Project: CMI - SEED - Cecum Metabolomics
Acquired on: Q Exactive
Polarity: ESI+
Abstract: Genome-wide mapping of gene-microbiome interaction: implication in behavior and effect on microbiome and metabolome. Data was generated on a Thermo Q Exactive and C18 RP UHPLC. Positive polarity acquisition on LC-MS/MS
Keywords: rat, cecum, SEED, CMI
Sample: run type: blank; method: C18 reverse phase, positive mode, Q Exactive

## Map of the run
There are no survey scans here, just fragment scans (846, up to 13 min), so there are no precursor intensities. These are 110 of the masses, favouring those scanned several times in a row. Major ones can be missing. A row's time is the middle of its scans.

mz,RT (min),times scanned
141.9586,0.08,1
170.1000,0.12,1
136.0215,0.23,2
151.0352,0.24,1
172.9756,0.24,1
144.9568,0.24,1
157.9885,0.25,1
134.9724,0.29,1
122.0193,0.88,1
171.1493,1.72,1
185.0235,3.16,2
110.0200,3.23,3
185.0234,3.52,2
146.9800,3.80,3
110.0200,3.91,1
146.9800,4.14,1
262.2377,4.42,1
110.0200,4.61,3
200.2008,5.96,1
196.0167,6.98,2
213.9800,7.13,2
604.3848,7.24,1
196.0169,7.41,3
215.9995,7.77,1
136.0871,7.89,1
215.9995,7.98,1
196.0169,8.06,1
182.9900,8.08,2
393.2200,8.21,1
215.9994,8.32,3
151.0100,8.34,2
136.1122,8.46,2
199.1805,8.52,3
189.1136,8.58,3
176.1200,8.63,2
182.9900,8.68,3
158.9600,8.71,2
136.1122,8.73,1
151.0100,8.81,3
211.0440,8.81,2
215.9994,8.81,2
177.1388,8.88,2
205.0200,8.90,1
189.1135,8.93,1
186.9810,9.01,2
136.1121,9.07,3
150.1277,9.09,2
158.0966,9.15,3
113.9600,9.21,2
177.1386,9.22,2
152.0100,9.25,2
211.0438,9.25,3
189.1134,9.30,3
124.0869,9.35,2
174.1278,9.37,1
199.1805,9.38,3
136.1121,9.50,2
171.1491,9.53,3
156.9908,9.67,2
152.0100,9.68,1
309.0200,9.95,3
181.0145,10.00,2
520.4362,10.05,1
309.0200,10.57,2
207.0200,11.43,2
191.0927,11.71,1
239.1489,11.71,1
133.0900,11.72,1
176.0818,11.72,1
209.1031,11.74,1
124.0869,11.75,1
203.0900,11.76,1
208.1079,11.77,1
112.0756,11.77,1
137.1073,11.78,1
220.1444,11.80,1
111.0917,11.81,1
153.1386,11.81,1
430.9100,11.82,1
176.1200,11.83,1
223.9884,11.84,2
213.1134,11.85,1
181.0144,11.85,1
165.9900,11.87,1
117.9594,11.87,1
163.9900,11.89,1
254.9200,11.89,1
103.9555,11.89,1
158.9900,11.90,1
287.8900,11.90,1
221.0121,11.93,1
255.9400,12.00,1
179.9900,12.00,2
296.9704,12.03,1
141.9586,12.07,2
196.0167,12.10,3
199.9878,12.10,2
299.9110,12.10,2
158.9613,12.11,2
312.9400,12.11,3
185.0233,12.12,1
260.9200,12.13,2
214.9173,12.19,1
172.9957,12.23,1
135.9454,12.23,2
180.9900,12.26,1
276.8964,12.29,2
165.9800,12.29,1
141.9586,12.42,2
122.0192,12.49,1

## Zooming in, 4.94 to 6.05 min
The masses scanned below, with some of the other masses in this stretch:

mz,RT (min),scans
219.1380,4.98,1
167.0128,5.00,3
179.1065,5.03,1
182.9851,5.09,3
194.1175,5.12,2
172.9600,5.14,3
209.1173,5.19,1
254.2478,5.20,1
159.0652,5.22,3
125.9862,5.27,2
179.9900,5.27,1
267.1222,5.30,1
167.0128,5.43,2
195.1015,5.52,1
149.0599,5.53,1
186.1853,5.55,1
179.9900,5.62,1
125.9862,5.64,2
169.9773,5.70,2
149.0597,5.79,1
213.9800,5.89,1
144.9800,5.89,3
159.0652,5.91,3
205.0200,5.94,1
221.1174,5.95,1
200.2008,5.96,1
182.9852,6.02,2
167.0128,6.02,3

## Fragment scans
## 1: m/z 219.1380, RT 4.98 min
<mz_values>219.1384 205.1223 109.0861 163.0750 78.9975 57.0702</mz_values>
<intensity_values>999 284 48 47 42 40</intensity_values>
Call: Mass differences fit C4H8 to 163.0750. Ion C14H19O2+, likely [M+H]+ of C14H18O2; structure open.
Structure candidates, most likely first:
  8-tert-butyl-2,3,5,6-tetrahydrofuro[3,2-f][1]benzofuran, CC(C)(C)c1c2c(cc3c1OCC3)CCO2 as [M+H]+ (0.09)
  2-methoxy-2,5,7,8-tetramethyl-3,4-dihydrochromen-6-ol, COC1(C)CCc2c(C)c(O)c(C)c(C)c2O1 as [M+H-H2O]+ (0.06)
  1-[4-(1-butoxyethenyl)phenyl]ethanone, C=C(OCCCC)c1ccc(C(C)=O)cc1 as [M+H]+ (0.06)
  7-tert-butyl-3,4-dihydro-2H-1-benzoxepin-5-one, CC(C)(C)c1ccc2c(c1)C(=O)CCCO2 as [M+H]+ (0.04)
  something else (0.75)

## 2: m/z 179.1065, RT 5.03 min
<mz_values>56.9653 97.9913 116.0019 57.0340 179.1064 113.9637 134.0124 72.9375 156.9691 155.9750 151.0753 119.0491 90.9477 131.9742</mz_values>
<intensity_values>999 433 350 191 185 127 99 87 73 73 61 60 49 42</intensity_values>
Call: Best ion formula, uncertain: C11H15O2+. The call may need more than this one scan. Some main peaks are unassigned, so the spectrum may be mixed.

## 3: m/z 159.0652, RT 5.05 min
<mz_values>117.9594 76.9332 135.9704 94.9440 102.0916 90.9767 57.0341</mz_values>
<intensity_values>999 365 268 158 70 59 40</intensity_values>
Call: Likely inorganic or metal-containing ion.

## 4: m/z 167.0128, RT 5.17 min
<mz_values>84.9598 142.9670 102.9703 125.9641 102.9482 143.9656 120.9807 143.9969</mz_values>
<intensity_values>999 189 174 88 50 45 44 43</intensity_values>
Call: Likely inorganic or metal-containing ion.

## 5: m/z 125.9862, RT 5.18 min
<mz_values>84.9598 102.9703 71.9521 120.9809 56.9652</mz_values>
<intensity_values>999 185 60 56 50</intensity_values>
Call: Probably not a sample metabolite as such: calcium adduct ion, CaC3H4NO2+.

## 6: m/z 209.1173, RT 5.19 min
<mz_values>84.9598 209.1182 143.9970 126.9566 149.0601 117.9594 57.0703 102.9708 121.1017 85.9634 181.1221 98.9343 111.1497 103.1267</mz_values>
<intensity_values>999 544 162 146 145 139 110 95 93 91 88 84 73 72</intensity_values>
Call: Composition C12H17O3+; not identified further. A better scan would help confirm this.

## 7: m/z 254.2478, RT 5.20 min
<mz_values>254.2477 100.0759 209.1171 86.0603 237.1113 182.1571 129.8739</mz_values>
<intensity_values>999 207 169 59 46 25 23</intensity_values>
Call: Assigned ions: 100.0759 C5H10NO+, 86.0603 C4H8NO+. Best ion formula, uncertain: C16H32NO+.

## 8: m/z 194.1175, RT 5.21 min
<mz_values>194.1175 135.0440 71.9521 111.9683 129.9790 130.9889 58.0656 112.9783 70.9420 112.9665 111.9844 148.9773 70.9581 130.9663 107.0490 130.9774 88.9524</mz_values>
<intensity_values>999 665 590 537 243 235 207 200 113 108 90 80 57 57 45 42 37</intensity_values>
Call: Mass differences fit C3H9N to 135.0440. Ion C11H16NO2+, likely [M]+ of C11H16NO2; structure open. Some main peaks are unassigned, so the spectrum may be mixed.

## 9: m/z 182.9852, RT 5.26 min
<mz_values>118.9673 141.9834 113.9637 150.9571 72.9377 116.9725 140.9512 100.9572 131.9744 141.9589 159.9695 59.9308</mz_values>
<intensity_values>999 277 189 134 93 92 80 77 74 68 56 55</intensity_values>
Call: Likely inorganic or metal-containing ion.

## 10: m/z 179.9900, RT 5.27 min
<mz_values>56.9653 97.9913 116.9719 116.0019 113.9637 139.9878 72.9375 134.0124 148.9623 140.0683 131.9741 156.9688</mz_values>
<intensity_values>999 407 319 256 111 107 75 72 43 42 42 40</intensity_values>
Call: Likely inorganic or metal-containing ion.

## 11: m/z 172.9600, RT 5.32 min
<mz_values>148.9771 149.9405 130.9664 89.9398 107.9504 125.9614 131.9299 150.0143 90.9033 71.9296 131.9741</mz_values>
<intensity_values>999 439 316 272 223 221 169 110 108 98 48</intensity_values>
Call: Likely inorganic or metal-containing ion.

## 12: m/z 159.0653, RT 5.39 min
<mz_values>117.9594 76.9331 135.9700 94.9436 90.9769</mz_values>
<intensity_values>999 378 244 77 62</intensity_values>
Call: Likely inorganic or metal-containing ion.

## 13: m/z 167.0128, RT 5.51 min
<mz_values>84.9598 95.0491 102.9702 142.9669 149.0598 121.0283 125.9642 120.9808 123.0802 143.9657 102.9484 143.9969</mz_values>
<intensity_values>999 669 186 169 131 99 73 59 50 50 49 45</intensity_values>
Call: Likely inorganic or metal-containing ion.

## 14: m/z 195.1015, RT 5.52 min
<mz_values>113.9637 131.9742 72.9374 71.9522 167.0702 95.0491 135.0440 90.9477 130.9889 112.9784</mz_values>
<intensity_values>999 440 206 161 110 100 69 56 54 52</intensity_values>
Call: Mass differences fit C2H4 to 167.0702. Assigned product ions: 167.0702 C9H11O3+, 135.0440 C8H7O2+, 95.0491 C6H7O+. Ion C11H15O3+, likely [M+H]+ of C11H14O3; structure open. Some main peaks are unassigned, so the spectrum may be mixed.

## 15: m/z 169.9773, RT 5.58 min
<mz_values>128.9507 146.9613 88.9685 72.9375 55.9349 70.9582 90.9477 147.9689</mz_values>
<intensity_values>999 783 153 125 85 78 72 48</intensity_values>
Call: Likely inorganic or metal-containing ion.

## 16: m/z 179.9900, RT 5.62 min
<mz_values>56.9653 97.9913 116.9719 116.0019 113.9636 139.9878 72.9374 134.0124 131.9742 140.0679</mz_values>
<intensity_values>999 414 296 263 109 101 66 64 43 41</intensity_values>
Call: Likely inorganic or metal-containing ion.

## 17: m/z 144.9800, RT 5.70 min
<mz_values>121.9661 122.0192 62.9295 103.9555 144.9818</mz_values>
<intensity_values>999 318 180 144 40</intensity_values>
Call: Likely inorganic or metal-containing ion.

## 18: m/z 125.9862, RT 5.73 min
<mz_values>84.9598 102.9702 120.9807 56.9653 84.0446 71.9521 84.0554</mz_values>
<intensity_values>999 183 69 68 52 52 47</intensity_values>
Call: Probably not a sample metabolite as such: calcium adduct ion, CaC3H4NO2+.

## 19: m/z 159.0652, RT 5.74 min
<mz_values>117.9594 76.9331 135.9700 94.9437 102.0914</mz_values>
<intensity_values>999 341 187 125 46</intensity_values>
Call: Likely inorganic or metal-containing ion.

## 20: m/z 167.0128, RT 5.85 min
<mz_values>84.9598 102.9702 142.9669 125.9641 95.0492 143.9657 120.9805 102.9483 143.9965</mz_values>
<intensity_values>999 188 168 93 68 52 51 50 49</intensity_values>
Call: Likely inorganic or metal-containing ion.

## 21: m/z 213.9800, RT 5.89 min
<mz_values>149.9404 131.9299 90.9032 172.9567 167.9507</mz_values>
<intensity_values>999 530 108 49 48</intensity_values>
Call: Likely inorganic or metal-containing ion.

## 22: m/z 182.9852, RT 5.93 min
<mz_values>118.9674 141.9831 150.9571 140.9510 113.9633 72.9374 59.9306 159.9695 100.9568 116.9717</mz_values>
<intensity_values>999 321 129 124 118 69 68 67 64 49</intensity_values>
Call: Likely inorganic or metal-containing ion.

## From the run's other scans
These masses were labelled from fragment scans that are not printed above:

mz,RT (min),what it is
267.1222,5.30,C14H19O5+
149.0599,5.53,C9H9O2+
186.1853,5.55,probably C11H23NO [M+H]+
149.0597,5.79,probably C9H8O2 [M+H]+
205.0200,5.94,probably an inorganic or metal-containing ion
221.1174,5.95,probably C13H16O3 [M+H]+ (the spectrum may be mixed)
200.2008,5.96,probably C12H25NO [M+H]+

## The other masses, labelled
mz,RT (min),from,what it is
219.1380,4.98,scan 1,probably C14H18O2 [M+H]+
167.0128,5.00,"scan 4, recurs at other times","probably an inorganic or metal-containing ion (perhaps background, or a peak's tail)"
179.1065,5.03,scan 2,tentatively C11H15O2+ (the spectrum may be mixed)
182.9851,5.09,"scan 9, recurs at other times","probably an inorganic or metal-containing ion (perhaps background, or a peak's tail)"
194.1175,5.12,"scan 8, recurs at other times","probably C11H16NO2 [M]+ (the spectrum may be mixed) (perhaps background, or a peak's tail)"
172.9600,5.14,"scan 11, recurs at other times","probably an inorganic or metal-containing ion (perhaps background, or a peak's tail)"
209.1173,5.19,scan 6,probably C12H17O3+
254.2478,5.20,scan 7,tentatively C16H32NO+
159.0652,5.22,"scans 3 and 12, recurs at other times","probably an inorganic or metal-containing ion (perhaps background, or a peak's tail)"
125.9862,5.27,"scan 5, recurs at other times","probably a calcium adduct ion (perhaps background, or a peak's tail)"
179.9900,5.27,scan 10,probably an inorganic or metal-containing ion
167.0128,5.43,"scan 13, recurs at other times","probably an inorganic or metal-containing ion (perhaps background, or a peak's tail)"
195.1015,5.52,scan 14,probably C11H14O3 [M+H]+ (the spectrum may be mixed)
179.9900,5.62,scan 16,probably an inorganic or metal-containing ion
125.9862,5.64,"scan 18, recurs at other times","probably a calcium adduct ion (perhaps background, or a peak's tail)"
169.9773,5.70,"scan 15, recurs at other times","probably an inorganic or metal-containing ion (perhaps background, or a peak's tail)"
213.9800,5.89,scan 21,probably an inorganic or metal-containing ion
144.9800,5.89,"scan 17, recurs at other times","probably an inorganic or metal-containing ion (perhaps background, or a peak's tail)"
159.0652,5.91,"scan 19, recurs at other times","probably an inorganic or metal-containing ion (perhaps background, or a peak's tail)"
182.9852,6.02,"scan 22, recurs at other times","probably an inorganic or metal-containing ion (perhaps background, or a peak's tail)"
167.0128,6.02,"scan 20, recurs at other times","probably an inorganic or metal-containing ion (perhaps background, or a peak's tail)"